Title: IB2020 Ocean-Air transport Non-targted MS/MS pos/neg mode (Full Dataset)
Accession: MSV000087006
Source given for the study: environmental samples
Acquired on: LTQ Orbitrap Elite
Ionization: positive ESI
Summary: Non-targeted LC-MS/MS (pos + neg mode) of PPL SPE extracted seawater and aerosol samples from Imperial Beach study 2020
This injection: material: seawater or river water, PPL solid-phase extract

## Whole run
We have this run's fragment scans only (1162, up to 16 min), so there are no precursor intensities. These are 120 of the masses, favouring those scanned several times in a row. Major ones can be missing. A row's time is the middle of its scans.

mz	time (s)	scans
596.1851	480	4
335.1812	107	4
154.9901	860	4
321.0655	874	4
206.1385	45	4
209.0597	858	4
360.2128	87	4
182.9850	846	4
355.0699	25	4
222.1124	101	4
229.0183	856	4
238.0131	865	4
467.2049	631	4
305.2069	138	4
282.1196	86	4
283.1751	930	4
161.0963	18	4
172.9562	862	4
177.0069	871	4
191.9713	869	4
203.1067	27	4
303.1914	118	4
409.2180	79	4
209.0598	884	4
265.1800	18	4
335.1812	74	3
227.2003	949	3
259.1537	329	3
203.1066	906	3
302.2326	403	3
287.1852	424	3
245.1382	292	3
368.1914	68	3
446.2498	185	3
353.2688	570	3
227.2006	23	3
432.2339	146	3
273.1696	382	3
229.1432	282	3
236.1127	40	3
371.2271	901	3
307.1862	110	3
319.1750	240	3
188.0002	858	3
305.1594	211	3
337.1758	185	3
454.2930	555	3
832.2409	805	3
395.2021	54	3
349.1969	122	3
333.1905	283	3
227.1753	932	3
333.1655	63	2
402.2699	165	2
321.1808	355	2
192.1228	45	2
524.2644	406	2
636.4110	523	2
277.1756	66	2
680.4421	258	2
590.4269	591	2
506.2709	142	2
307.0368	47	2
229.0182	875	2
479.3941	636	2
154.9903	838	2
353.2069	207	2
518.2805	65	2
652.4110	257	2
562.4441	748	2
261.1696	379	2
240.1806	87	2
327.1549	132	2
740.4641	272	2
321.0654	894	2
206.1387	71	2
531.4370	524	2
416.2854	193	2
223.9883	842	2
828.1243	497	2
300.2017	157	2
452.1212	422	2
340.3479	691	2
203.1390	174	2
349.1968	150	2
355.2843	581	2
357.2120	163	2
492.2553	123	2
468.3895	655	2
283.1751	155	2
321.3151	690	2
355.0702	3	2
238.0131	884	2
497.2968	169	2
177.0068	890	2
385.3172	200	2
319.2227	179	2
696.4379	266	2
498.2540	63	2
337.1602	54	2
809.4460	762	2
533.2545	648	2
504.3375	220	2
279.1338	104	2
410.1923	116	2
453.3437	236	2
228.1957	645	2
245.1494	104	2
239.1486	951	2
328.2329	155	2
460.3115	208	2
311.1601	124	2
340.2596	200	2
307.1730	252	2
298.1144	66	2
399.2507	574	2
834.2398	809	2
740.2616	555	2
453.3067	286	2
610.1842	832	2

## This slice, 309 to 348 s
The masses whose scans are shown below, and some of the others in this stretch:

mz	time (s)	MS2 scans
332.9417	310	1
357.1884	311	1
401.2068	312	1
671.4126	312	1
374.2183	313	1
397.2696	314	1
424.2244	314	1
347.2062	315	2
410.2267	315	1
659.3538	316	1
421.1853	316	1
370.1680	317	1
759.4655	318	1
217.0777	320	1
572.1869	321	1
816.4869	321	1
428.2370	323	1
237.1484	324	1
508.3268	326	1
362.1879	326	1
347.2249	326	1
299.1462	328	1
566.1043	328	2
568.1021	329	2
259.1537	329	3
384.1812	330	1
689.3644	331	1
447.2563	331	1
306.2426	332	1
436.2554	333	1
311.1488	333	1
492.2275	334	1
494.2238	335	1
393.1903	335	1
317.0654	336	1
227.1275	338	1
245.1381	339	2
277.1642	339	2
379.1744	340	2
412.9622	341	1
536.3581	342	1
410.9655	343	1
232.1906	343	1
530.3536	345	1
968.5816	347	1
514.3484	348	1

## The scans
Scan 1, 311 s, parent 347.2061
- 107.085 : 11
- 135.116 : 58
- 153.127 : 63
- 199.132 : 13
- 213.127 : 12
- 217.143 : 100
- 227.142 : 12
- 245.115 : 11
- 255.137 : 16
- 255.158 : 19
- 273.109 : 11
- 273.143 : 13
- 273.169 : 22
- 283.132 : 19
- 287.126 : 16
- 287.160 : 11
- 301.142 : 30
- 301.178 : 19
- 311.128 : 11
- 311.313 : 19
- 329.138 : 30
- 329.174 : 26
Ion formula probably C17H31O7+. (p = 0.72).
Possible structures (probability): dhas#18, CC(CC(O)CCCCC(O)CC(=O)O)OC1OC(C)C(O)CC1O as [M+H-H2O]+ (9%) | bkos#18, CC1OC(OCCCCCCCCC(=O)CC(=O)O)C(O)CC1O as [M+H]+ (6%) | bkas#18, CC(CCCCCCC(=O)CC(=O)O)OC1OC(C)C(O)CC1O as [M+H]+ (4%) | not listed (81%)
Peak assignments: 107.085 C8H11+ | 135.116 C10H15+ | 153.127 C10H17O+ | 199.132 C11H19O3+ | 213.127 C15H17O+ | 217.143 C11H21O4+ | 227.142 C16H19O+ | 255.158 C14H23O4+ | 273.169 C14H25O5+

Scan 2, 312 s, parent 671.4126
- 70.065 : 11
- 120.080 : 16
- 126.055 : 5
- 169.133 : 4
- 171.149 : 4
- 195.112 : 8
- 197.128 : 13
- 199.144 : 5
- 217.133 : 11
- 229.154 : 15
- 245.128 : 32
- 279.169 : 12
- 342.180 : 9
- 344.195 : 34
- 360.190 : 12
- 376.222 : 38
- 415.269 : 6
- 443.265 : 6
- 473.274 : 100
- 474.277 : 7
[M+H]+ of C35H54N6O7; a weak lead is CC(C)CC(NC(=O)C(Cc1ccccc1)NC(=O)C1CCCN1C(=O)C1CCCN1C(=O)C(NC(=O)C(N)C(C)C)C(C)C)C(=O)O or something close to it. (p = 0.55). Likely class: Polypeptides.
Peak assignments: 70.065 C4H8N+ | 120.080 C8H10N+ | 126.055 C6H8NO2+ | 171.149 C9H19N2O+ | 195.112 C10H15N2O2+ | 197.128 C10H17N2O2+ | 199.144 C10H19N2O2+ | 217.133 C13H17N2O+ | 229.154 C11H21N2O3+ | 245.128 C14H17N2O2+ | 279.169 C15H23N2O3+ | 342.180 C19H24N3O3+ | 344.195 C19H26N3O3+ | 360.190 C19H26N3O4+ | 376.222 C20H30N3O4+ | 473.274 C25H37N4O5+

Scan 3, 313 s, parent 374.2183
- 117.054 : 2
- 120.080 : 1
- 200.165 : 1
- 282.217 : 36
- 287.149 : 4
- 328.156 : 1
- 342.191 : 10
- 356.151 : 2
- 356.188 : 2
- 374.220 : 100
Mass differences fit CH4O to 342.191. Fragments with one fitting formula: 117.054 C5H9O3+. No formula scored well. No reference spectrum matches.

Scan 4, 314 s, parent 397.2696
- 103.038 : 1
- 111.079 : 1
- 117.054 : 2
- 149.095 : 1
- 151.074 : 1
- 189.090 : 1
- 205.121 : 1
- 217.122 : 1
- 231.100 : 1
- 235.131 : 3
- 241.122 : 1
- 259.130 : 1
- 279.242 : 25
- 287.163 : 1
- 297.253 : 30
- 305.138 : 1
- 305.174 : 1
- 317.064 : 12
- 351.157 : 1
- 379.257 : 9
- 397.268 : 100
Ion formula probably C21H37N2O5+. This scan alone may not settle the call. (p = 0.81).
Peak assignments: 117.054 C5H9O3+ | 235.131 C14H19O3+ | 279.242 C17H31N2O+ | 287.163 C18H23O3+ | 297.253 C17H33N2O2+ | 379.257 C21H35N2O4+ | 397.268 C21H37N2O5+ (precursor)

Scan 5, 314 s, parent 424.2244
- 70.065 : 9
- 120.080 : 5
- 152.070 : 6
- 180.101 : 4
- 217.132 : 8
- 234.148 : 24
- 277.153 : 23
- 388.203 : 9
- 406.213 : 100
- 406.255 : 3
Mass differences fit H2O to 406.213. Fragments with one fitting formula: 152.070 C8H10NO2+, 120.080 C8H10N+, 70.065 C4H8N+. No formula scored well. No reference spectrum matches.

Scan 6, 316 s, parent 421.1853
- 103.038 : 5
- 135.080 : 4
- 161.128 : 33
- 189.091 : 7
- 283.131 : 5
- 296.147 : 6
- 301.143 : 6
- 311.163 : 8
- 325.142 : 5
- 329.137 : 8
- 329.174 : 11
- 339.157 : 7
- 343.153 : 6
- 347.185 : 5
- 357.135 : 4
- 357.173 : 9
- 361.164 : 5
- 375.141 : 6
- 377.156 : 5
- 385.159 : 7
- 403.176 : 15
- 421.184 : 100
Ion C22H29O8+, likely [M+H]+ of C22H28O8; structure open. (p = 0.92).
Peak assignments: 103.038 C4H7O3+ | 135.080 C9H11O+ | 189.091 C12H13O2+ | 301.143 C18H21O4+ | 311.163 C20H23O3+ | 325.142 C20H21O4+ | 329.137 C19H21O5+ | 329.174 C20H25O4+ | 339.157 C21H23O4+ | 343.153 C20H23O5+ | 347.185 C20H27O5+ | 361.164 C20H25O6+ | 421.184 C22H29O8+ (precursor)

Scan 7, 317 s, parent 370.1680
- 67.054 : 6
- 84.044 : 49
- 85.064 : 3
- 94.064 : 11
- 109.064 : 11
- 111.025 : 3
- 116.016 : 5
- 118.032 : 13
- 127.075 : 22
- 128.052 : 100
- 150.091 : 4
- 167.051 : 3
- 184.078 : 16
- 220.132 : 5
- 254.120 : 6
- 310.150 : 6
Ion C18H28NO5S+, likely [M+H]+ of C18H27NO5S; structure open. (p = 0.84).
Peak assignments: 67.054 C5H7+ | 84.044 C4H6NO+ | 94.064 C6H8N+ | 109.064 C7H9O+ | 116.016 C4H6NOS+ | 118.032 C4H8NOS+ | 127.075 C7H11O2+ | 128.052 C6H10NS+ | 184.078 C9H14NOS+ | 220.132 C13H18NO2+ | 254.120 C13H20NO2S+

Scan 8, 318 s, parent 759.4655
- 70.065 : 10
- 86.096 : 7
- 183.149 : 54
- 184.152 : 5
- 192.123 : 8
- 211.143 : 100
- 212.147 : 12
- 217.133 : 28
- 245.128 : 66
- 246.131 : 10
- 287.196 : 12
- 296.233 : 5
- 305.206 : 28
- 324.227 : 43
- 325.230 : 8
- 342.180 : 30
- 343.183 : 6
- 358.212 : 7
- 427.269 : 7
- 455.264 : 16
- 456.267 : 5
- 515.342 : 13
Ion formula probably C39H63N6O9+. (p = 0.76).
Peak assignments: 70.065 C4H8N+ | 86.096 C5H12N+ | 183.149 C10H19N2O+ | 192.123 C8H18NO4+ | 211.143 C11H19N2O2+ | 217.133 C13H17N2O+ | 245.128 C14H17N2O2+ | 296.233 C16H30N3O2+ | 324.227 C17H30N3O3+ | 342.180 C19H24N3O3+ | 358.212 C20H28N3O3+ | 427.269 C24H35N4O3+ | 455.264 C25H35N4O4+ | 515.342 C25H47N4O7+

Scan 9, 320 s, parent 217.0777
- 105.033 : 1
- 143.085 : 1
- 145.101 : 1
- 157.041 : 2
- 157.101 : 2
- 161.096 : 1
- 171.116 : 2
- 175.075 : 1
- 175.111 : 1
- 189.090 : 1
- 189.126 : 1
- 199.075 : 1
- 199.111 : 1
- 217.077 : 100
Ion formula probably C13H14OP+. This spectrum alone may not be enough to confirm it.

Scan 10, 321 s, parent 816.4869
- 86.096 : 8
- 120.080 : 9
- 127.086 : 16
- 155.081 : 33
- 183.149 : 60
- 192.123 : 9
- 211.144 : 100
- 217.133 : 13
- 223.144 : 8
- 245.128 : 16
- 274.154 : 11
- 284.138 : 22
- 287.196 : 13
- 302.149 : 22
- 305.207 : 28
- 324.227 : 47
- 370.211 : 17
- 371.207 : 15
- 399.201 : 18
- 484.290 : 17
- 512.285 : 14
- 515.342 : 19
Ion formula probably C41H66N7O10+. (p = 0.70).
Peak assignments: 86.096 C5H12N+ | 120.080 C8H10N+ | 127.086 C6H11N2O+ | 155.081 C7H11N2O2+ | 183.149 C10H19N2O+ | 211.144 C11H19N2O2+ | 217.133 C13H17N2O+ | 223.144 C12H19N2O2+ | 245.128 C14H17N2O2+ | 274.154 C15H20N3O2+ | 284.138 C16H18N3O2+ | 302.149 C16H20N3O3+ | 324.227 C17H30N3O3+ | 370.211 C21H28N3O3+ | 371.207 C20H27N4O3+ | 484.290 C26H38N5O4+ | 515.342 C25H47N4O7+

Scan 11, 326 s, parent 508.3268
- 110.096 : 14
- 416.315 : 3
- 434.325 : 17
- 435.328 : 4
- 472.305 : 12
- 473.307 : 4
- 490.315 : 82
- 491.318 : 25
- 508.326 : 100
Ion C28H46NO7+, likely [M+H]+ of C28H45NO7; structure open. (p = 0.82).
Peak assignments: 110.096 C7H12N+ | 434.325 C26H44NO4+ | 472.305 C28H42NO5+ | 490.315 C28H44NO6+ | 508.326 C28H46NO7+ (precursor)

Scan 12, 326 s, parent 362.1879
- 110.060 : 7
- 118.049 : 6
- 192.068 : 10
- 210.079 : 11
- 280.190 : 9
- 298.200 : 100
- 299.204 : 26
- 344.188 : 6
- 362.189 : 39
Fragments with one fitting formula: 118.049 C4H8NO3+, 110.060 C6H8NO+. No formula scored well. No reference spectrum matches.

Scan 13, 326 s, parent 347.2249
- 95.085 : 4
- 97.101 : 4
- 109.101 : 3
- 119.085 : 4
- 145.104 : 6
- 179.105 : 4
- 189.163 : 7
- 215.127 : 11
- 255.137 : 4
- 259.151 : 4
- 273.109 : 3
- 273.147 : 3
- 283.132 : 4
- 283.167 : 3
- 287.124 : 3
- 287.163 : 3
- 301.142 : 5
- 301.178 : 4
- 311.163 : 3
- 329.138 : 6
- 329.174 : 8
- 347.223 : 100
Fragments with one fitting formula: 119.085 C9H11+, 109.101 C8H13+, 97.101 C7H13+, 95.085 C7H11+. No formula scored well. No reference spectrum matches.

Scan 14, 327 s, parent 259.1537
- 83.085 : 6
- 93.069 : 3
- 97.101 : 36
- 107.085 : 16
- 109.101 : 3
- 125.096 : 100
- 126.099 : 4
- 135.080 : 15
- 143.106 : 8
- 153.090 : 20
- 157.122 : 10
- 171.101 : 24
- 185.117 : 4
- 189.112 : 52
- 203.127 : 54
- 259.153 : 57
Ion formula C13H23O5+; adduct and structure open. (p = 1.00).
Peak assignments: 83.085 C6H11+ | 97.101 C7H13+ | 107.085 C8H11+ | 125.096 C8H13O+ | 135.080 C9H11O+ | 143.106 C8H15O2+ | 153.090 C9H13O2+ | 157.122 C9H17O2+ | 171.101 C9H15O3+ | 185.117 C10H17O3+ | 189.112 C9H17O4+ | 203.127 C10H19O4+ | 259.153 C13H23O5+ (precursor)

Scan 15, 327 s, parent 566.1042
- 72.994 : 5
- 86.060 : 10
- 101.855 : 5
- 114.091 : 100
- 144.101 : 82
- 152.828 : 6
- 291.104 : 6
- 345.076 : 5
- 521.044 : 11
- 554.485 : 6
Mass differences fit C2H7N to 521.044. Fragments with one fitting formula: 144.101 C7H14NO2+, 114.091 C6H12NO+, 86.060 C4H8NO+. Ranked ion formulas (unconfirmed): C29H21NNaO10+, score 0.14. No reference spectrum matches.

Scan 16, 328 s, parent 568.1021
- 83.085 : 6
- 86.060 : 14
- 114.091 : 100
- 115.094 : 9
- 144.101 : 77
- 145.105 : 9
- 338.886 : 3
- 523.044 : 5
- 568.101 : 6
Fragments with one fitting formula: 144.101 C7H14NO2+, 114.091 C6H12NO+, 86.060 C4H8NO+, 83.085 C6H11+. No formula scored well. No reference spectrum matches.

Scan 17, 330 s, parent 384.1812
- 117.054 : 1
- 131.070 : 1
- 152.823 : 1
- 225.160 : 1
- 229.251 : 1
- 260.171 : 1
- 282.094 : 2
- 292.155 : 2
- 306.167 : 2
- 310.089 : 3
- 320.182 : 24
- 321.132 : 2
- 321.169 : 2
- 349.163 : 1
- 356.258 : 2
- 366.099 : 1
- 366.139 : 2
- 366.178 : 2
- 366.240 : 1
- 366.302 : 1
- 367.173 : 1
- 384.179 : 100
Ion formula probably C17H31NNaO5S+. This ion alone may not settle the call. (p = 0.79).
Peak assignments: 117.054 C5H9O3+ | 292.155 C13H26NO4S+ | 306.167 C15H25NNaO4+ | 320.182 C16H27NNaO4+ | 384.179 C17H31NNaO5S+ (precursor)

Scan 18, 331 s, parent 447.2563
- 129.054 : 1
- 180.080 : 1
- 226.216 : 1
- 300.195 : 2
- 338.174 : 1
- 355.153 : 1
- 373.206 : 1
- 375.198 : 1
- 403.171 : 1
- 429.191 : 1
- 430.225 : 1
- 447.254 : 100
Ion formula C20H40NaO9+; adduct and structure open. This ion alone may not settle the call.

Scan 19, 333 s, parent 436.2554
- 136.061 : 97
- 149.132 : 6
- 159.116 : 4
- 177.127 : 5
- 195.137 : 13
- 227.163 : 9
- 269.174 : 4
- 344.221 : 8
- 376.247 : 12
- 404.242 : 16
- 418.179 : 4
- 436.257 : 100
Fragments with one fitting formula: 149.132 C11H17+, 136.061 C5H6N5+. No formula scored well. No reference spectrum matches.

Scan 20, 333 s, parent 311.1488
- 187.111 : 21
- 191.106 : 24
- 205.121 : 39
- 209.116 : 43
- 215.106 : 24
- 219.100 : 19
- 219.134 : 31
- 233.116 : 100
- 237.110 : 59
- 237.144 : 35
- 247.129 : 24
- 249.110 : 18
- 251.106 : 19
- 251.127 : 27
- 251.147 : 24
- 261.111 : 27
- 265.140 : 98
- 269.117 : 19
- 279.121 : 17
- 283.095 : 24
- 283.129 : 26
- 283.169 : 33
Mass differences fit CH4O to 279.121, C2H4O2 to 251.127. No formula scored well. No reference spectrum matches.

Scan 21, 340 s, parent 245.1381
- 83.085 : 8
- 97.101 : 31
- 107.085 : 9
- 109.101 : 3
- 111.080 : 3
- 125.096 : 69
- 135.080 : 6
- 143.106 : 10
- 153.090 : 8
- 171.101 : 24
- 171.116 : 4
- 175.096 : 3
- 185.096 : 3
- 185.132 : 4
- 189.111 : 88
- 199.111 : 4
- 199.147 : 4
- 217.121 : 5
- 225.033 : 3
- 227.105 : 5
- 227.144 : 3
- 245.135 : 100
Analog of Diethyl 2-methyl-3-oxosuccinate (CCOC(=O)C(=O)C(C)C(=O)OCC); mass difference +42.0470, +C3H6. (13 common, 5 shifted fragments) Ion C12H21O5+, neutral C12H20O5. The link is tentative.
Peak assignments: 83.085 C6H11+ | 97.101 C7H13+ | 107.085 C8H11+ | 109.101 C8H13+ | 111.080 C7H11O+ | 125.096 C8H13O+ | 135.080 C9H11O+ | 153.090 C9H13O2+ | 171.101 C9H15O3+ | 175.096 C8H15O4+ | 189.111 C9H17O4+ | 245.135 C12H21O5+ (precursor)

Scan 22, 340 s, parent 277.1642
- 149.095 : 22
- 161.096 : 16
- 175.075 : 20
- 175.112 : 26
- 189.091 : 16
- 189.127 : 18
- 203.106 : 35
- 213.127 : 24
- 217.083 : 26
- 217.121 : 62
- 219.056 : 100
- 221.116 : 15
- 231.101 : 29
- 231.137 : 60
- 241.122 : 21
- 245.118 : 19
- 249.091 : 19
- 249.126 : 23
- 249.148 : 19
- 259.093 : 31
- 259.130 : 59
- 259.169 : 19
No formula scored well. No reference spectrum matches.

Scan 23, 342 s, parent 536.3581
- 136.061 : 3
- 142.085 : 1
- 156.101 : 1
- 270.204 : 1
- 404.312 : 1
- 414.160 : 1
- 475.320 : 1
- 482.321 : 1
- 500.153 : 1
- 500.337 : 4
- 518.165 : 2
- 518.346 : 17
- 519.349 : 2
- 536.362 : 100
Mass differences fit H2O to 518.346. Fragments with one fitting formula: 136.061 C5H6N5+. No formula scored well. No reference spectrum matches.

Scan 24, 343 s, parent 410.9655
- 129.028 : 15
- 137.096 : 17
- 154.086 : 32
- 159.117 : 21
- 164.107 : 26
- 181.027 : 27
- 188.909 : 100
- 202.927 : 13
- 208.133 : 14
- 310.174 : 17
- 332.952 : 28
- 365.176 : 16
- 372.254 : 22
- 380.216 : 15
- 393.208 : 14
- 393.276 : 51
Reads as inorganic or metal-containing ion. This scan alone may not settle the call. (p = 0.78)

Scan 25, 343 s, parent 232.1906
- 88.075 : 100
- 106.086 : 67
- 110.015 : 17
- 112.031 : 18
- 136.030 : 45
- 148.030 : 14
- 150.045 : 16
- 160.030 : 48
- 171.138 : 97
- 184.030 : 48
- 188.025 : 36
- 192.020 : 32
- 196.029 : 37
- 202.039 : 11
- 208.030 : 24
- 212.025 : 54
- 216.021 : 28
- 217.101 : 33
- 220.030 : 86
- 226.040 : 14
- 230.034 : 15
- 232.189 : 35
Ion C12H26NO3+, likely [M+H]+ of C12H25NO3; structure open.

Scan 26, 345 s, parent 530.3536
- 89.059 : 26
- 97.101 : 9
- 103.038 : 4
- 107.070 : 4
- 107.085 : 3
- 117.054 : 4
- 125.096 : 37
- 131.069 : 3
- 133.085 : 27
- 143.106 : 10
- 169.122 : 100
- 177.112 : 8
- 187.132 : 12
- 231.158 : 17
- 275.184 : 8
Ion C24H52NO11+, likely [M+NH4]+ of C24H48O11; structure open. (p = 0.98).
Peak assignments: 89.059 C4H9O2+ | 97.101 C7H13+ | 103.038 C4H7O3+ | 125.096 C8H13O+ | 133.085 C6H13O3+ | 143.106 C8H15O2+ | 169.122 C10H17O2+ | 177.112 C8H17O4+ | 187.132 C10H19O3+ | 231.158 C12H23O4+ | 275.184 C14H27O5+

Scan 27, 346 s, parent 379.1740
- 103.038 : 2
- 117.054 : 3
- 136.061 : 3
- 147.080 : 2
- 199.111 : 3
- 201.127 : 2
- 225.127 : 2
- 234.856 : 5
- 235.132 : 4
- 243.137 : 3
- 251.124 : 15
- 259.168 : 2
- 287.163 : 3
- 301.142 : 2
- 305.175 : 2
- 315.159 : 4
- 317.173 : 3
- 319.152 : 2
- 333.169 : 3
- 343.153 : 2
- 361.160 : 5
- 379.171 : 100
Ion C20H27O7+, likely [M+H]+ of C20H26O7; structure open. This scan alone may not settle the call. (p = 0.76).
Peak assignments: 103.038 C4H7O3+ | 117.054 C5H9O3+ | 147.080 C10H11O+ | 199.111 C14H15O+ | 201.127 C14H17O+ | 225.127 C16H17O+ | 235.132 C14H19O3+ | 243.137 C16H19O2+ | 259.168 C17H23O2+ | 287.163 C18H23O3+ | 301.142 C18H21O4+ | 315.159 C19H23O4+ | 317.173 C19H25O4+ | 319.152 C18H23O5+ | 333.169 C19H25O5+ | 343.153 C20H23O5+ | 379.171 C20H27O7+ (precursor)

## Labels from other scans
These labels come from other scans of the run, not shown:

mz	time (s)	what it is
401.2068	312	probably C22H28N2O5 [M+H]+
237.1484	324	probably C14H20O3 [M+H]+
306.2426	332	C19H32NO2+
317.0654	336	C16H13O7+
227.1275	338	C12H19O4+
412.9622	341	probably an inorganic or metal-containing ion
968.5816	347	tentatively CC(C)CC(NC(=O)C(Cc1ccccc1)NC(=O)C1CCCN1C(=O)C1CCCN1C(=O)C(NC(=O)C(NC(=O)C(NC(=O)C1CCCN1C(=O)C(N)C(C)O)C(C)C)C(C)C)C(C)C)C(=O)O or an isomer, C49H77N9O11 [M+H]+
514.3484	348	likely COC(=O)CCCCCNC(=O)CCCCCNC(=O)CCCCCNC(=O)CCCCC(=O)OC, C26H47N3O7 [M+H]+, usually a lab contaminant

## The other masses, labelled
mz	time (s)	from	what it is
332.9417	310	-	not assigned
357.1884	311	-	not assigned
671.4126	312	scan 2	tentatively CC(C)CC(NC(=O)C(Cc1ccccc1)NC(=O)C1CCCN1C(=O)C1CCCN1C(=O)C(NC(=O)C(N)C(C)C)C(C)C)C(=O)O or an isomer, C35H54N6O7 [M+H]+
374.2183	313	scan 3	not assigned
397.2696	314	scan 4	tentatively C21H37N2O5+
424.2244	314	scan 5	not assigned
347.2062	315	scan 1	tentatively C17H31O7+
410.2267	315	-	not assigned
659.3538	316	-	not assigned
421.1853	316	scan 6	probably C22H28O8 [M+H]+
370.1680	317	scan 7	probably C18H27NO5S [M+H]+
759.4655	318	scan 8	tentatively C39H63N6O9+
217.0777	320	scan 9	tentatively C13H14OP+
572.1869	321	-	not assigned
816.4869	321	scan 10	tentatively C41H66N7O10+
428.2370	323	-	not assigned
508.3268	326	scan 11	probably C28H45NO7 [M+H]+
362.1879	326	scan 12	not assigned
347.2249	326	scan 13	not assigned
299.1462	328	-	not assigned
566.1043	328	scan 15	not assigned
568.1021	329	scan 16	not assigned
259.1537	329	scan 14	C13H23O5+
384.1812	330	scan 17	tentatively C17H31NNaO5S+
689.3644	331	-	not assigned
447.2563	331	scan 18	probably C20H40NaO9+
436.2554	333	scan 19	not assigned
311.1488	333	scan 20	not assigned
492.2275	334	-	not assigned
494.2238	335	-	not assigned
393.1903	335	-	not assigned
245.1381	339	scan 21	C12H21O5+
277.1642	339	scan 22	not assigned
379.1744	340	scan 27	probably C20H26O7 [M+H]+
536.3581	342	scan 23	not assigned
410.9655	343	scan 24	probably an inorganic or metal-containing ion
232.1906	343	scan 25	probably C12H25NO3 [M+H]+
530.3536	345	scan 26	probably C24H48O11 [M+NH4]+